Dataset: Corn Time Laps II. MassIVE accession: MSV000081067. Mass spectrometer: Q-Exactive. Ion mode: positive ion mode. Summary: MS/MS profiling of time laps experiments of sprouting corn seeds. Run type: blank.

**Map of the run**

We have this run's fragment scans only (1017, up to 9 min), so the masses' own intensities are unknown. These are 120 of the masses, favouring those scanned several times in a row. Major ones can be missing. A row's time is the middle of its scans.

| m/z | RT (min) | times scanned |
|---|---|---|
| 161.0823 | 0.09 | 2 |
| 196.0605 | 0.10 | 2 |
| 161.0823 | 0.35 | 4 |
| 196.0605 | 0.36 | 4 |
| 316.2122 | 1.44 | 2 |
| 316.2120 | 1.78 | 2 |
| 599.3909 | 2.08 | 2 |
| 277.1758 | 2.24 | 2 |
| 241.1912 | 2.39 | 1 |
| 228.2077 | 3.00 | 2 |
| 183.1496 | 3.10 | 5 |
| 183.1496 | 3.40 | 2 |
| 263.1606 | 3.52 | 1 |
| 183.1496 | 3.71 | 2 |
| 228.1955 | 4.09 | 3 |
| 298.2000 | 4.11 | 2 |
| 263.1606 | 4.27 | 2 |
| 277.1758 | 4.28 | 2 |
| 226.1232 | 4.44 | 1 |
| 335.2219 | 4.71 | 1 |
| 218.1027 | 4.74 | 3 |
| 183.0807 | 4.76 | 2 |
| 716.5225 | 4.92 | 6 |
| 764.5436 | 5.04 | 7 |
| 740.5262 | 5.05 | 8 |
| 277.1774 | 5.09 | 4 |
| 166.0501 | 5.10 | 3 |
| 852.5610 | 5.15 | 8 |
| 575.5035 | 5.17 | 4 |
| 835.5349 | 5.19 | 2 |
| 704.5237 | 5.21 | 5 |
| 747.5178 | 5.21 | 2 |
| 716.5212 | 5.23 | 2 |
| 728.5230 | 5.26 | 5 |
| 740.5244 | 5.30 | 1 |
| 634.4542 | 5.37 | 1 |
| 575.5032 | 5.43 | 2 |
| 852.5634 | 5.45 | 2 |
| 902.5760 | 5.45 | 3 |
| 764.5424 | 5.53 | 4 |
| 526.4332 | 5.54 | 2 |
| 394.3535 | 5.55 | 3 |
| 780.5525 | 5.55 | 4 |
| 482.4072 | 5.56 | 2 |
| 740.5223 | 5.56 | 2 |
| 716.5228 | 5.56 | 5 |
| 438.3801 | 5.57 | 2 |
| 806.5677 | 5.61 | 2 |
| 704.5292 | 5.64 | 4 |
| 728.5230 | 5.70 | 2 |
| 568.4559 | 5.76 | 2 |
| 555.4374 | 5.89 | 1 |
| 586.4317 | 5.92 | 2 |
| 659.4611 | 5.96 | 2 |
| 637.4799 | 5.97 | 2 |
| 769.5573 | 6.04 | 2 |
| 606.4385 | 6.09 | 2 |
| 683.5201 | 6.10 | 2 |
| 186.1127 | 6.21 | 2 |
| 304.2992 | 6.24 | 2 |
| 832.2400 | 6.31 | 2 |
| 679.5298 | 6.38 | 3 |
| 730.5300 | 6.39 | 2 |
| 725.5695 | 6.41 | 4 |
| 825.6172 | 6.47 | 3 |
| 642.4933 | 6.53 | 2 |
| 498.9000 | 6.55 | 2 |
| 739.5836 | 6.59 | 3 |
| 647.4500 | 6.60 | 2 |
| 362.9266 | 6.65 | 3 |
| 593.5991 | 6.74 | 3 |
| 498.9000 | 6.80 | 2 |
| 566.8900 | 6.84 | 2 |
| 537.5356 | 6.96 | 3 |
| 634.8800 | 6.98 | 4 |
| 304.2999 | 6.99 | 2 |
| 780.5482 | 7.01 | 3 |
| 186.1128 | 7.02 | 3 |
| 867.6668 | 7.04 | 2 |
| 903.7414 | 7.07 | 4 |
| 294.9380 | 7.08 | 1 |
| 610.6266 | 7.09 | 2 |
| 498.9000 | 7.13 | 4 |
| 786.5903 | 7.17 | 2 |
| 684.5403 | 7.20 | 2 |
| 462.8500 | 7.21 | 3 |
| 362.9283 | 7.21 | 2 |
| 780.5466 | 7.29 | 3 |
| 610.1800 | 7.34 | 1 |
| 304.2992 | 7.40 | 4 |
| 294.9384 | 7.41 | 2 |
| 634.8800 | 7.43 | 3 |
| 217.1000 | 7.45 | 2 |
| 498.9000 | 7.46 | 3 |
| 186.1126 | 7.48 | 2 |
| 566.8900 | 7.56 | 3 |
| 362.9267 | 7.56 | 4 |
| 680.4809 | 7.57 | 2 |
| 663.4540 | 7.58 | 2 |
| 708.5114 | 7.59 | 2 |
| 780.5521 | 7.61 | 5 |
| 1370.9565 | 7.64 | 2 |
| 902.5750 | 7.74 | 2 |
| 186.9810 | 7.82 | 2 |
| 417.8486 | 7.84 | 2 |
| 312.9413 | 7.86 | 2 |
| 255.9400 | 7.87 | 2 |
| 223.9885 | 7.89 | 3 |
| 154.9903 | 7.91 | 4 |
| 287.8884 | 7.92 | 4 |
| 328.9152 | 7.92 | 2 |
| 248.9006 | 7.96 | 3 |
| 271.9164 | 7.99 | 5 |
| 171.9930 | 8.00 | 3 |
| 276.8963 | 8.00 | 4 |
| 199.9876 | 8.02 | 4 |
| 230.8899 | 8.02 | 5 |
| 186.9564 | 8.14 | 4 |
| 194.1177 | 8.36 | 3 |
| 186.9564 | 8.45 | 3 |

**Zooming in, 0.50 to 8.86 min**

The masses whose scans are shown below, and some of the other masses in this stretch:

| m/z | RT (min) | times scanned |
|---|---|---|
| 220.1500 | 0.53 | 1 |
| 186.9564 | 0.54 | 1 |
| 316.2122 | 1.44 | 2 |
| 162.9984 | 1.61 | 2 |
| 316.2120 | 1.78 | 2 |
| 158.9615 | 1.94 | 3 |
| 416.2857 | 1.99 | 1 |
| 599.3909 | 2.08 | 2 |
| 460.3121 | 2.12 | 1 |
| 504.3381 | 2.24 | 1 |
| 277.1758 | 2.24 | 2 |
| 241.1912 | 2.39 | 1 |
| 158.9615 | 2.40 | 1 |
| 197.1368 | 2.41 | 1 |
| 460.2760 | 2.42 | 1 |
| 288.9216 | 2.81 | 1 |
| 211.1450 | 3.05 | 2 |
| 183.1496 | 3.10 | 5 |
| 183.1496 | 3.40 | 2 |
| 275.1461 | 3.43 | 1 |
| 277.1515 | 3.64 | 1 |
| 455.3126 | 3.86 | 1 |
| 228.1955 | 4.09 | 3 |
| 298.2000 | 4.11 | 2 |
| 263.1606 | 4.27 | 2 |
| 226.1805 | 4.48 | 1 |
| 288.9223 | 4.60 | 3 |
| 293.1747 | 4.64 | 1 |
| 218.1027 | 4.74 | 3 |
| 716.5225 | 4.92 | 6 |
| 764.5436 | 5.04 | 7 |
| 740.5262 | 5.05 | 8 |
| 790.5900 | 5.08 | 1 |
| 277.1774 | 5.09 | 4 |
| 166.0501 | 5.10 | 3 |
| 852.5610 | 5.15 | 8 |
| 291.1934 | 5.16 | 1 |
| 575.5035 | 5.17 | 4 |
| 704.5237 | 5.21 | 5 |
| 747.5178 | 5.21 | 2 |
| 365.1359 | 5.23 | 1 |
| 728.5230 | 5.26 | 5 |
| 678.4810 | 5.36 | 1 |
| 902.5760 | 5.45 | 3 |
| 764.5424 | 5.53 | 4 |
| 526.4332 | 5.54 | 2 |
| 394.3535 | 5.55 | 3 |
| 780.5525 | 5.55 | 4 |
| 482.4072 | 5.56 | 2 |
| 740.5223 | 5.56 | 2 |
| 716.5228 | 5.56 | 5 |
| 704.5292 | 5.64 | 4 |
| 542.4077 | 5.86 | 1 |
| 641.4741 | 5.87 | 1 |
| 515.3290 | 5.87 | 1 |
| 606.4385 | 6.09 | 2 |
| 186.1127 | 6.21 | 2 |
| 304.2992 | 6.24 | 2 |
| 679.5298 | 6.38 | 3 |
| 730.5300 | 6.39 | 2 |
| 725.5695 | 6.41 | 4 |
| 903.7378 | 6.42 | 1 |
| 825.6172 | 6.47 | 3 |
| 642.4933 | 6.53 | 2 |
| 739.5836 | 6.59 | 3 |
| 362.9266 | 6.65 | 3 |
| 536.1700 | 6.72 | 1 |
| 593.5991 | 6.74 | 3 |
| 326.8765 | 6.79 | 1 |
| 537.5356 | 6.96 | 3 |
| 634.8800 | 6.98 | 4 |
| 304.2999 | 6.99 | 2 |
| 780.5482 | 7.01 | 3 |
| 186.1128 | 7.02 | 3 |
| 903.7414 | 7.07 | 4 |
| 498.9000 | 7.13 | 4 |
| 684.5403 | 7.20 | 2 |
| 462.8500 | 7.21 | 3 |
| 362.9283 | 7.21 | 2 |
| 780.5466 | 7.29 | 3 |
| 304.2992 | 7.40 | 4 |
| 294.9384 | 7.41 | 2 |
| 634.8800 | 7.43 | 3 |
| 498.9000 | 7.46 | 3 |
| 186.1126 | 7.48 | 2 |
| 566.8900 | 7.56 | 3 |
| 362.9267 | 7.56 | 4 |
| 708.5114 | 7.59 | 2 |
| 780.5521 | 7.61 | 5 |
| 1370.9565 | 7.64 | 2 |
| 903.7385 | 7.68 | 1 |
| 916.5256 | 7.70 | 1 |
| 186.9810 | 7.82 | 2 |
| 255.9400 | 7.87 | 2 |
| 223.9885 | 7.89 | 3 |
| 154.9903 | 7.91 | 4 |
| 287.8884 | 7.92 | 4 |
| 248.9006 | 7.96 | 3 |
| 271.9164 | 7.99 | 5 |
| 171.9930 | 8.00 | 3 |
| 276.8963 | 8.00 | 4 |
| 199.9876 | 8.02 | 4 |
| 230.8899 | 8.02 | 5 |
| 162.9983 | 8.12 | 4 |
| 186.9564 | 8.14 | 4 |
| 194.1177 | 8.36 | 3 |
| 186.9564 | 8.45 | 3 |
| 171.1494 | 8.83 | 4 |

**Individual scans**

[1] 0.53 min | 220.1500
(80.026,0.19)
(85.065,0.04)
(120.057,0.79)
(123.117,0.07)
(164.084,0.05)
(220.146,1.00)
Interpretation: No confident formula. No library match.

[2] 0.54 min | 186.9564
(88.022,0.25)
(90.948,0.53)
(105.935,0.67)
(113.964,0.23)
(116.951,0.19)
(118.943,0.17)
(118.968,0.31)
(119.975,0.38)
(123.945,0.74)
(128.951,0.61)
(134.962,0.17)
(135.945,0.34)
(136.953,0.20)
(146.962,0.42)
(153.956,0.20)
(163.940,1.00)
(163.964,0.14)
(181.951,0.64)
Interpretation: Likely inorganic or metal-containing ion.

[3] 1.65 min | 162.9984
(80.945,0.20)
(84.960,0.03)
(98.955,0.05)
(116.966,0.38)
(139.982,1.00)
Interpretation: Likely inorganic or metal-containing ion.

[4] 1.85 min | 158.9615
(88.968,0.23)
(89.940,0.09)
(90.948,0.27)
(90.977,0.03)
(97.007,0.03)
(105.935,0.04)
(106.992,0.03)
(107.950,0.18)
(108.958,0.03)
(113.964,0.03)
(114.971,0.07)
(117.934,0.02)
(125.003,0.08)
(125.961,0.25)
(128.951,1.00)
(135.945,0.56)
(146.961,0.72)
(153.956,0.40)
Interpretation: Likely salt cluster ion.

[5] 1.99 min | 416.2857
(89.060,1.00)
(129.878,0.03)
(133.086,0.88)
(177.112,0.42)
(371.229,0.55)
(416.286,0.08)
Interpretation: Ion C18H42NO9+, likely [M+NH4]+ of C18H38O9; structure open. Likely class: Organooxygen compounds.
Candidates for C18H38O9 [M+NH4]+, with the chance of each:
3,6,9,12,15,18,21,24-octaoxahexacosan-1-ol, CCOCCOCCOCCOCCOCCOCCOCCOCCO: 0.41
other: 0.59
Peak formulas, by exact mass:
416.286: C18H42NO9+ precursor
371.229: C16H35O9+ (loss of C2H7N)
177.112: C8H17O4+
133.086: C6H13O3+
89.060: C4H9O2+

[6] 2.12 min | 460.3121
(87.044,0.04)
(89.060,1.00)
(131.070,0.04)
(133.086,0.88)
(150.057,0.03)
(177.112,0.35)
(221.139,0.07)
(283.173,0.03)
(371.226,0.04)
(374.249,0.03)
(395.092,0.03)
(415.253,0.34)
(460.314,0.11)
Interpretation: Tentatively PEG-10EO, CCOCCOCCOCCOCCOCCOCCOCCOCCOCCO (C20H42O10, [M+NH4]+). Likely class: Organooxygen compounds.
Candidates for C20H42O10 [M+NH4]+, with the chance of each:
PEG-10EO, CCOCCOCCOCCOCCOCCOCCOCCOCCOCCO: 0.54
other: 0.46
Peak formulas, by exact mass:
460.314: C20H46NO10+ precursor
415.253: C18H39O10+ (loss of C2H7N)
221.139: C10H21O5+
177.112: C8H17O4+
133.086: C6H13O3+
131.070: C6H11O3+
89.060: C4H9O2+

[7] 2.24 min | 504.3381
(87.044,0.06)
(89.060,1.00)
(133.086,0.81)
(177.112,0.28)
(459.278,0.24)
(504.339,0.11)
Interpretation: Tentatively CCOCCOCCOCCOCCOCCOCCOCCOCCOCCOCCO (C22H46O11, [M+NH4]+). Likely class: Organooxygen compounds.
Candidates for C22H46O11 [M+NH4]+, with the chance of each:
CCOCCOCCOCCOCCOCCOCCOCCOCCOCCOCCO: 0.64
OCCOCCOCCOCCOCCCCOCCOCCOCCOCCOCCO: 0.03
other: 0.33
Peak formulas, by exact mass:
504.339: C22H50NO11+ precursor
177.112: C8H17O4+
133.086: C6H13O3+
89.060: C4H9O2+
87.044: C4H7O2+

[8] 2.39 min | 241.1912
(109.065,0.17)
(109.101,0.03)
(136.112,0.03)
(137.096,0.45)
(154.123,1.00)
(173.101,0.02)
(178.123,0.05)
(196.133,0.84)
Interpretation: Ion C13H25N2O2+, likely [M+H]+ of C13H24N2O2; structure open.
Peak formulas, by exact mass:
196.133: C11H18NO2+ (loss of C2H7N)
178.123: C11H16NO+
154.123: C9H16NO+ (loss of C4H9NO)
137.096: C9H13O+ (loss of C4H12N2O)
109.065: C7H9O+ (loss of C6H16N2O)

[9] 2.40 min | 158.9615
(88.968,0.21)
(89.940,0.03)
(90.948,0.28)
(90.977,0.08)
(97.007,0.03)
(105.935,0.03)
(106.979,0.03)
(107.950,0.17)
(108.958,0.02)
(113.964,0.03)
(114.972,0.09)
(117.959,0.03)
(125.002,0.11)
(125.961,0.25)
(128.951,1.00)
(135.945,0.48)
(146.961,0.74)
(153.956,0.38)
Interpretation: Likely salt cluster ion.

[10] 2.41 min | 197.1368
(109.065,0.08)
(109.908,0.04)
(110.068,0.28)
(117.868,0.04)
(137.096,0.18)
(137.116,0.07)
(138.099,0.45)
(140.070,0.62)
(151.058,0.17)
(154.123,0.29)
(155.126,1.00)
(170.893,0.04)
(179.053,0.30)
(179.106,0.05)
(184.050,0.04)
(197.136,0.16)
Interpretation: The ion is C11H18NO2+. What was isolated is the M+1 isotope of that ion.

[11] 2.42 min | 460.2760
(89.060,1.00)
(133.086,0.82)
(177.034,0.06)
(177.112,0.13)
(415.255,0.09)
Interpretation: Ion C19H42NO11+, likely [M+NH4]+ of C19H38O11; structure open. Likely class: Carboxylic acids and derivatives. A better scan would help confirm this.
Candidates for C19H38O11 [M+NH4]+, with the chance of each:
O=COCCOCCOCCOCCOCCOCCOCCOCCOCCO (in silico): 0.15
O=C(O)CCOCCOCCOCCOCCOCCOCCOCCOCCO: 0.09
other: 0.76
Peak formulas, by exact mass:
415.255: C18H39O10+ (loss of CH3NO)
177.112: C8H17O4+
133.086: C6H13O3+
89.060: C4H9O2+

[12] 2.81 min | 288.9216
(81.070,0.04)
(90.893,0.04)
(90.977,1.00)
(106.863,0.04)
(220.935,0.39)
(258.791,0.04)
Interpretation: Likely inorganic or metal-containing ion.

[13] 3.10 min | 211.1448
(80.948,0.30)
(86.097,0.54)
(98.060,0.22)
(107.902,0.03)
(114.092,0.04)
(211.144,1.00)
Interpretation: [M+H]+ of C11H18N2O2; a weak lead is Cyclo(proline-leucine), CC(C)CC1NC(=O)C2CCCN2C1=O or something close to it. Likely class: Carboxylic acids and derivatives.
Candidates for C11H18N2O2 [M+H]+, with the chance of each:
Cyclo(proline-leucine), CC(C)CC1NC(=O)C2CCCN2C1=O: 0.43
other: 0.57
Peak formulas, by exact mass:
211.144: C11H19N2O2+ precursor
114.092: C6H12NO+ (loss of C5H7NO)
98.060: C5H8NO+ (loss of C6H11NO)
86.097: C5H12N+ (loss of C6H7NO2)

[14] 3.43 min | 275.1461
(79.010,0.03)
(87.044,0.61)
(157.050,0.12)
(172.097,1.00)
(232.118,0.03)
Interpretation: No confident formula. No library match.

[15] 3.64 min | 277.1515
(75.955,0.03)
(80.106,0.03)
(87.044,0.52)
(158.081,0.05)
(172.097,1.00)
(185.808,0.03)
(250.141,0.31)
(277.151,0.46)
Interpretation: Losses from the precursor: HCN to 250.141. Fragments with one fitting formula: 172.097 C8H14NO3+, 158.081 C7H12NO3+, 87.044 C4H7O2+. Candidate ion formulas, none certain: C10H21N4O5+ 0.10. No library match.

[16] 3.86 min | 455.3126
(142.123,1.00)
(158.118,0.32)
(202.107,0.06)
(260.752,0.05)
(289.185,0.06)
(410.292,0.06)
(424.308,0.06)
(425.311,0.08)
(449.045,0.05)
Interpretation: Fragments with one fitting formula: 158.118 C8H16NO2+, 142.123 C8H16NO+. Candidate ion formulas, none certain: C24H43N2O6+ 0.11. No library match.

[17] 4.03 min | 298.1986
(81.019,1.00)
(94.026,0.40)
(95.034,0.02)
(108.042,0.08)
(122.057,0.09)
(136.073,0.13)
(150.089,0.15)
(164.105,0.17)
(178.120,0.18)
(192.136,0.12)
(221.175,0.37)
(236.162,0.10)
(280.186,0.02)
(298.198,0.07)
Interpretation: Candidate ion formulas, none certain: C14H29NNaO4+ 0.12. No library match.

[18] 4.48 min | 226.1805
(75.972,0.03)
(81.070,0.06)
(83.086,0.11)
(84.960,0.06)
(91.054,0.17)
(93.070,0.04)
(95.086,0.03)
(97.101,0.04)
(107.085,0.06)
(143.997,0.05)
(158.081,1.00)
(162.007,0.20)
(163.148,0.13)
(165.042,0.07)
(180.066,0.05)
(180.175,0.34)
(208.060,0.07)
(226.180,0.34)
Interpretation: Best ion formula, uncertain: C13H24NO2+. This spectrum alone may not be enough to confirm it. Much of the strong signal is not assigned to this ion.

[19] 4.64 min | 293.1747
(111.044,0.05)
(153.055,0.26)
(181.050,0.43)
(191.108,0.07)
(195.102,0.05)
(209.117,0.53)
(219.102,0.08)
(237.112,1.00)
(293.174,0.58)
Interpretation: Ion C17H25O4+, likely [M+H]+ of C17H24O4; structure open.
Peak formulas, by exact mass:
293.174: C17H25O4+ precursor
237.112: C13H17O4+ (loss of C4H8)
219.102: C13H15O3+ (loss of C4H10O)
209.117: C12H17O3+ (loss of C5H8O)
195.102: C11H15O3+ (loss of C6H10O)
191.108: C12H15O2+ (loss of C5H10O2)
181.050: C9H9O4+ (loss of C8H16)
153.055: C8H9O3+ (loss of C9H16O)
111.044: C6H7O2+ (loss of C11H18O2)

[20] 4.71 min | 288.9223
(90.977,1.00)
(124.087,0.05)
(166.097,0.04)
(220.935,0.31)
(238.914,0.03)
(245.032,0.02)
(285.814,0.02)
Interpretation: Likely inorganic or metal-containing ion.

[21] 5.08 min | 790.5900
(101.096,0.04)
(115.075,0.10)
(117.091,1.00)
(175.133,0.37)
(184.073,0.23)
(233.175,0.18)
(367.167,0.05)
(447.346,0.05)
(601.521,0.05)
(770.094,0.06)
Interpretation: [M+NH4]+ of C39H80O14, probably CC(O)COC(C)COC(C)COC(C)COC(C)COC(C)COC(C)COC(C)COC(C)COC(C)COC(C)COC(C)COC(C)CO. Likely class: Organooxygen compounds.
Candidates for C39H80O14 [M+NH4]+, with the chance of each:
CC(O)COC(C)COC(C)COC(C)COC(C)COC(C)COC(C)COC(C)COC(C)COC(C)COC(C)COC(C)COC(C)CO: 0.74
other: 0.26
Peak formulas, by exact mass:
233.175: C12H25O4+
175.133: C9H19O3+
117.091: C6H13O2+
115.075: C6H11O2+
101.096: C6H13O+

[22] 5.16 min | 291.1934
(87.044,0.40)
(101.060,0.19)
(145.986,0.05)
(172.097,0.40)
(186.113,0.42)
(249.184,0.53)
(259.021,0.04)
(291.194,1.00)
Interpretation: Fragments with one fitting formula: 172.097 C8H14NO3+, 101.060 C5H9O2+, 87.044 C4H7O2+. No confident formula. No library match.

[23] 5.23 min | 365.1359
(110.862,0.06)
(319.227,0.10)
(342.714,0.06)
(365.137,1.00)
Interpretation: The ion is C20H22NaO5+. Another ion of the same compound would help confirm this.

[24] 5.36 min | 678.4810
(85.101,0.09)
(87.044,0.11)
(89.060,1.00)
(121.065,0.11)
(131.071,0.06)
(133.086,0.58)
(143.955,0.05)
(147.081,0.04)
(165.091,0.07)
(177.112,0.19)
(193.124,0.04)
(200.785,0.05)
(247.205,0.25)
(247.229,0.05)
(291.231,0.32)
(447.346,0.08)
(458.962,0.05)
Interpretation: [M+NH4]+ of C35H64O11; a weak lead is CCCCCCCCCc1ccc(OCCOCCOCCOCCOCCOCCOCCOCCOCCOCCO)cc1 or something close to it.
Candidates for C35H64O11 [M+NH4]+, with the chance of each:
CCCCCCCCCc1ccc(OCCOCCOCCOCCOCCOCCOCCOCCOCCOCCO)cc1: 0.17
CCCCCCC(C)(C)c1ccc(OCCOCCOCCOCCOCCOCCOCCOCCOCCOCCO)cc1: 0.14
CC(C)CC(C)CC(C)c1ccc(OCCOCCOCCOCCOCCOCCOCCOCCOCCOCCO)cc1: 0.06
other: 0.63
Peak formulas, by exact mass:
291.231: C19H31O2+
247.205: C17H27O+
177.112: C8H17O4+
165.091: C10H13O2+
147.081: C10H11O+
133.086: C6H13O3+
131.071: C6H11O3+
121.065: C8H9O+
89.060: C4H9O2+
87.044: C4H7O2+
85.101: C6H13+

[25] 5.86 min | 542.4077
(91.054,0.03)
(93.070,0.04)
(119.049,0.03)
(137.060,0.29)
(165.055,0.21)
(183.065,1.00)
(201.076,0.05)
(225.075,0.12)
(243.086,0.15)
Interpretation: Best ion formula, uncertain: C30H56NO7+. A better scan would help confirm this.
Peak formulas, by exact mass:
243.086: C11H15O6+
225.075: C11H13O5+
201.076: C9H13O5+
183.065: C9H11O4+
165.055: C9H9O3+
137.060: C8H9O2+

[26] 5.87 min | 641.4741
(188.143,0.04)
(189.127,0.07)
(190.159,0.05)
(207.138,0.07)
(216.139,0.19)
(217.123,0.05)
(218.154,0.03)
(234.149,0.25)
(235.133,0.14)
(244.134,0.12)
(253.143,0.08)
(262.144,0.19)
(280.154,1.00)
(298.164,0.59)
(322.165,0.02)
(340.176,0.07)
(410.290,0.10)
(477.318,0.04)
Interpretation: Best ion formula, uncertain: C35H65N2O8+.
Peak formulas, by exact mass:
477.318: C23H45N2O8+ (loss of C12H20)
410.290: C23H40NO5+
340.176: C17H26NO6+
298.164: C15H24NO5+
280.154: C15H22NO4+
262.144: C15H20NO3+
253.143: C14H21O4+
244.134: C15H18NO2+
235.133: C14H19O3+
234.149: C14H20NO2+
217.123: C14H17O2+
216.139: C14H18NO+
207.138: C13H19O2+
190.159: C13H20N+
189.127: C13H17O+
188.143: C13H18N+

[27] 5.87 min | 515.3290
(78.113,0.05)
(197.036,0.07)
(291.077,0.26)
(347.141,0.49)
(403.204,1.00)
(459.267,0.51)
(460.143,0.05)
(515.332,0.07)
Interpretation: Ion C31H48O4P+, likely [M+H]+ of C31H47O4P; structure open.
Peak formulas, by exact mass:
515.332: C31H48O4P+ precursor
459.267: C27H40O4P+ (loss of C4H8)
403.204: C23H32O4P+ (loss of C8H16)
347.141: C19H24O4P+ (loss of C12H24)
291.077: C15H16O4P+
197.036: C9H10O3P+

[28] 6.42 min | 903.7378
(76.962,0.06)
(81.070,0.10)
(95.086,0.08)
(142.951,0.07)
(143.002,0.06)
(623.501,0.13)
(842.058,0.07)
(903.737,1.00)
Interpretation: Ion C57H100NaO6+, likely [M+Na]+ of C57H100O6; structure open. A better scan would help confirm this.
Peak formulas, by exact mass:
903.737: C57H100NaO6+ precursor
623.501: C39H68NaO4+
95.086: C7H11+
81.070: C6H9+

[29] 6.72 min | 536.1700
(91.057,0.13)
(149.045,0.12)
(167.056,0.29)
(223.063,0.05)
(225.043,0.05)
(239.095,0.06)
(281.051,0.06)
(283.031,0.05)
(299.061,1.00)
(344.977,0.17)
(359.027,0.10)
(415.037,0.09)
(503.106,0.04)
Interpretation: Likely siloxane background ion.

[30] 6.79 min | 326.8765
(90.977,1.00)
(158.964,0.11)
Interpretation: Likely salt cluster ion: C2H4O4Cl2F3Na3K+.

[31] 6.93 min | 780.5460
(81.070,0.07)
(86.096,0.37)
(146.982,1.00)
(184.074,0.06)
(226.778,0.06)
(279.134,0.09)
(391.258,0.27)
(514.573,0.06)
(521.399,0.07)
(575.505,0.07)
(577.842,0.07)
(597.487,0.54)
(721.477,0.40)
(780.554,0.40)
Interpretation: Fragments with one fitting formula: 86.096 C5H12N+, 81.070 C6H9+. No confident formula. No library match.

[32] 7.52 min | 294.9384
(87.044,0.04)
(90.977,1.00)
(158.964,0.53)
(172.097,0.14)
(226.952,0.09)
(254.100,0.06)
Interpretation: Likely salt cluster ion.

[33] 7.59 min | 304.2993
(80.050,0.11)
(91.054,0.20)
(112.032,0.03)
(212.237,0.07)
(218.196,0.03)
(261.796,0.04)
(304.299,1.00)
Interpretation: [M]+ of C21H38N; a weak lead is Benzododecinium, CCCCCCCCCCCC[N+](C)(C)Cc1ccccc1 or something close to it.
Peak formulas, by exact mass:
304.299: C21H38N+ precursor
212.237: C14H30N+ (loss of C7H8)
91.054: C7H7+
80.050: C5H6N+

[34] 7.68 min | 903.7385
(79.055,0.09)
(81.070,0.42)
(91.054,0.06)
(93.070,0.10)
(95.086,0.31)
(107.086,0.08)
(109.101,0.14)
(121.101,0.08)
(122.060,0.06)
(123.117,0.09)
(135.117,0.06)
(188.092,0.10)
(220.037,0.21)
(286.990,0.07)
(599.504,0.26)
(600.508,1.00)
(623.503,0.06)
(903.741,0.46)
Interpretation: Ion C57H100NaO6+, likely [M+Na]+ of C57H100O6; structure open. Likely class: Glycerolipids. A better scan would help confirm this.
Peak formulas, by exact mass:
903.741: C57H100NaO6+ precursor
599.504: C39H67O4+
220.037: C11H8O5+•
135.117: C10H15+
123.117: C9H15+
121.101: C9H13+
109.101: C8H13+
107.086: C8H11+
95.086: C7H11+
93.070: C7H9+
91.054: C7H7+
81.070: C6H9+
79.055: C6H7+

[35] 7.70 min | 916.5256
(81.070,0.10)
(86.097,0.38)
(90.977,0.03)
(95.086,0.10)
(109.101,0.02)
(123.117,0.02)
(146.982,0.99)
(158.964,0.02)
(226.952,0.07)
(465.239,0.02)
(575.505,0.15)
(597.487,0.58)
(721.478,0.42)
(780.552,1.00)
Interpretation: Fragments with one fitting formula: 95.086 C7H11+, 86.097 C5H12N+, 81.070 C6H9+. No confident formula. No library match.

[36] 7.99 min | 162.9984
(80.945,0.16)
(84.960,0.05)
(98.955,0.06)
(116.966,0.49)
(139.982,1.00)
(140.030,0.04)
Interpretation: Likely inorganic or metal-containing ion.

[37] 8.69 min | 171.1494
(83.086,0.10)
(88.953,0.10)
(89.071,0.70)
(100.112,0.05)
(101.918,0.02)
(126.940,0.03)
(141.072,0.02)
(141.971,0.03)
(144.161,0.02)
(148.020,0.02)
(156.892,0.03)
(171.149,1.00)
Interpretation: Ion C9H19N2O+, likely [M+H]+ of C9H18N2O; structure open. A better scan would help confirm this.
Peak formulas, by exact mass:
171.149: C9H19N2O+ precursor
100.112: C6H14N+ (loss of C3H5NO)
89.071: C3H9N2O+ (loss of C6H10)
83.086: C6H11+ (loss of C3H8N2O)

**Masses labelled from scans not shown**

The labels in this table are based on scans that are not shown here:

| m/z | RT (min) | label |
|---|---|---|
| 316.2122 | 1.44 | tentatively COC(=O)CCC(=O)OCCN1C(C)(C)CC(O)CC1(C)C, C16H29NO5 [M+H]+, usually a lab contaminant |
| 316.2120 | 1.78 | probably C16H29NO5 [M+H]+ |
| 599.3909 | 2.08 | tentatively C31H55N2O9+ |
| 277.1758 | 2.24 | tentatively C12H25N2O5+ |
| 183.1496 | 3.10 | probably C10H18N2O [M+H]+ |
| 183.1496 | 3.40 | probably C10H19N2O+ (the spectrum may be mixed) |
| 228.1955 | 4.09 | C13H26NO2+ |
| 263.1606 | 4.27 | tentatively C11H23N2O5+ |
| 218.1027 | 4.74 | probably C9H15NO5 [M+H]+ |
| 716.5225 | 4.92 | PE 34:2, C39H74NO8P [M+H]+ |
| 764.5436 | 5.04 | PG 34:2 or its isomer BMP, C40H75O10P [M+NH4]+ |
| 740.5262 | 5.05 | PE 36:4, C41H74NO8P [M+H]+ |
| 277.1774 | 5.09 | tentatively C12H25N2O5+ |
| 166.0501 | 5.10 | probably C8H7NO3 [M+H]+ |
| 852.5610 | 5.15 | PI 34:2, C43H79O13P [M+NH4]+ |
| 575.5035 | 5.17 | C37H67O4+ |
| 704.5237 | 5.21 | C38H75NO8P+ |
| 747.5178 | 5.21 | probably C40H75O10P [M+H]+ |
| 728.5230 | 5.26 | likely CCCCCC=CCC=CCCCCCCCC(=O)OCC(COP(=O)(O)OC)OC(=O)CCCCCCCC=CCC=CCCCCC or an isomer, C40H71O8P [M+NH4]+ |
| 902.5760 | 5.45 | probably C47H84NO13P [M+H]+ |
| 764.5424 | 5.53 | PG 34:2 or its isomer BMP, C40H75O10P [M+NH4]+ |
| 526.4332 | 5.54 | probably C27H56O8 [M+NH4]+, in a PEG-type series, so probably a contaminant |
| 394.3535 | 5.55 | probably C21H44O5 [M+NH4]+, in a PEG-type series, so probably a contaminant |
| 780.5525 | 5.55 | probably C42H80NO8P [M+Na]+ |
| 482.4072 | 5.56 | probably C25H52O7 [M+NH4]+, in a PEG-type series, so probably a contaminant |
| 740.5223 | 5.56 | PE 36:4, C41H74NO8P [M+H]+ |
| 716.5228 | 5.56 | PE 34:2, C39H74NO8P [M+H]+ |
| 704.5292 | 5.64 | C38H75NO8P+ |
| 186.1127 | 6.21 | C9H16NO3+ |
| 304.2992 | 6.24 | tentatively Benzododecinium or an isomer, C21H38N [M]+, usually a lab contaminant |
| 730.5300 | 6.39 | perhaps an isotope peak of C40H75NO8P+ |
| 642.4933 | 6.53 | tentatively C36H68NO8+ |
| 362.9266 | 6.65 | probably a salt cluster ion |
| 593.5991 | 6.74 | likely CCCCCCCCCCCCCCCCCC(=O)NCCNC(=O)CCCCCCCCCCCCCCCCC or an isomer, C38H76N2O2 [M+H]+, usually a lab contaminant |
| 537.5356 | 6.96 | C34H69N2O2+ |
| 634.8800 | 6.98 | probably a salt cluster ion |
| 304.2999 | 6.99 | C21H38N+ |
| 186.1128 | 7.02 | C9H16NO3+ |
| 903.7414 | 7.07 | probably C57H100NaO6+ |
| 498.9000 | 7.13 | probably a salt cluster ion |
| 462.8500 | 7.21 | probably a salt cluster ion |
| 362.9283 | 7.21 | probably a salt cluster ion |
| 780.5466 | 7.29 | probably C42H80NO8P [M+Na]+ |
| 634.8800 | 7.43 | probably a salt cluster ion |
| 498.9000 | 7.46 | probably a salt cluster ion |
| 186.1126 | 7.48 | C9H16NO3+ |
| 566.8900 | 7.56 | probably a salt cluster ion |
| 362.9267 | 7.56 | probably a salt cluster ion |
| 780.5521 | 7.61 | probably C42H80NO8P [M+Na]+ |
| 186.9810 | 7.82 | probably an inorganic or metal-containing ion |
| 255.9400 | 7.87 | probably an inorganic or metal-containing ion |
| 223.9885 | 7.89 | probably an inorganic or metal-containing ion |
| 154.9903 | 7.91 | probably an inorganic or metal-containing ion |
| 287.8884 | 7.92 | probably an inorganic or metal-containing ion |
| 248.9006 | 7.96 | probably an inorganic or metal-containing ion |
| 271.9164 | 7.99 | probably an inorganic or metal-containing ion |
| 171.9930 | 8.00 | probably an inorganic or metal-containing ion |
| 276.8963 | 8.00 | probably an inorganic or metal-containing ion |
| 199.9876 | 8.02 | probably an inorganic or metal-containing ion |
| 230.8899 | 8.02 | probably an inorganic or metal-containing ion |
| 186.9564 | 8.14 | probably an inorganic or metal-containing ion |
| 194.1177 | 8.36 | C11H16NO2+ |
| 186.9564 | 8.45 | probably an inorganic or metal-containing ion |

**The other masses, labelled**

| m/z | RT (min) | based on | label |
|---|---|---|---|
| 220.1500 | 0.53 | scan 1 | unknown |
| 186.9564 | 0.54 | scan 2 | probably an inorganic or metal-containing ion |
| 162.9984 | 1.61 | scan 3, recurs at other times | probably an inorganic or metal-containing ion (perhaps background, or a peak's tail) |
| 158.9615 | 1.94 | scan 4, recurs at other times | probably a salt cluster ion (perhaps background, or a peak's tail) |
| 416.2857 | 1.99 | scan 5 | probably C18H38O9 [M+NH4]+ |
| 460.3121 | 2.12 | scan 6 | tentatively PEG-10EO, C20H42O10 [M+NH4]+, usually a lab contaminant |
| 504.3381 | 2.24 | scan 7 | tentatively CCOCCOCCOCCOCCOCCOCCOCCOCCOCCOCCO, C22H46O11 [M+NH4]+, usually a lab contaminant |
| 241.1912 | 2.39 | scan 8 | probably C13H24N2O2 [M+H]+ |
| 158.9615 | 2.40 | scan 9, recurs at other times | probably a salt cluster ion (perhaps background, or a peak's tail) |
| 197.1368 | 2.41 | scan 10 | perhaps an isotope peak of C11H18NO2+ |
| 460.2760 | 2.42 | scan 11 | probably C19H38O11 [M+NH4]+ |
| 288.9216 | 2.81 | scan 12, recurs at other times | probably an inorganic or metal-containing ion (perhaps background, or a peak's tail) |
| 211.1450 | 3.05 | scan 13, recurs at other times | tentatively Cyclo(proline-leucine) or an isomer, C11H18N2O2 [M+H]+ (perhaps background, or a peak's tail) |
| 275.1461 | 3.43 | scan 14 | unknown |
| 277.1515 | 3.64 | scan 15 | unknown |
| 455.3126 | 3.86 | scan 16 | unknown |
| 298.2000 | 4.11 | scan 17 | unknown |
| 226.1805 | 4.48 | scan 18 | tentatively C13H24NO2+ (the spectrum may be mixed) |
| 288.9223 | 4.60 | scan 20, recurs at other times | probably an inorganic or metal-containing ion (perhaps background, or a peak's tail) |
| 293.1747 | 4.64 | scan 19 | probably C17H24O4 [M+H]+ |
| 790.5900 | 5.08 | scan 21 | likely CC(O)COC(C)COC(C)COC(C)COC(C)COC(C)COC(C)COC(C)COC(C)COC(C)COC(C)COC(C)COC(C)CO, C39H80O14 [M+NH4]+, usually a lab contaminant |
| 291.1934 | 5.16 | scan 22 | unknown |
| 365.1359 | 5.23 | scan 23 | probably C20H22NaO5+ |
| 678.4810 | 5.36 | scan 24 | tentatively CCCCCCCCCc1ccc(OCCOCCOCCOCCOCCOCCOCCOCCOCCOCCO)cc1 or an isomer, C35H64O11 [M+NH4]+, usually a lab contaminant |
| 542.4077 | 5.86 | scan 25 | tentatively C30H56NO7+ |
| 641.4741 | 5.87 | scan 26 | tentatively C35H65N2O8+ |
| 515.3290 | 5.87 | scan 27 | probably C31H47O4P [M+H]+ |
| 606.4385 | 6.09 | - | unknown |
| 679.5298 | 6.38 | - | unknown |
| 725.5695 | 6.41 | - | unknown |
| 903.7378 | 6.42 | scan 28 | probably C57H100O6 [M+Na]+ |
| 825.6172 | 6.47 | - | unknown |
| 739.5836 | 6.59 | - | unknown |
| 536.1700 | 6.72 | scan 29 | probably a siloxane background ion |
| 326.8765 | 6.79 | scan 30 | probably a salt cluster ion |
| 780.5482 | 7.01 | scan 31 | unknown |
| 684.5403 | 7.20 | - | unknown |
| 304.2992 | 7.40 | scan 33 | tentatively Benzododecinium or an isomer, C21H38N [M]+, usually a lab contaminant |
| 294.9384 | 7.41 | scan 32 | probably a salt cluster ion |
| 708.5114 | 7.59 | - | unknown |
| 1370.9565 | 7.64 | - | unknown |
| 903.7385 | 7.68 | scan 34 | probably C57H100O6 [M+Na]+ |
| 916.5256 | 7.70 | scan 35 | unknown |
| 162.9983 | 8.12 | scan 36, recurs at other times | probably an inorganic or metal-containing ion (perhaps background, or a peak's tail) |
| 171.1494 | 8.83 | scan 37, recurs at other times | probably C9H18N2O [M+H]+ (perhaps background, or a peak's tail) |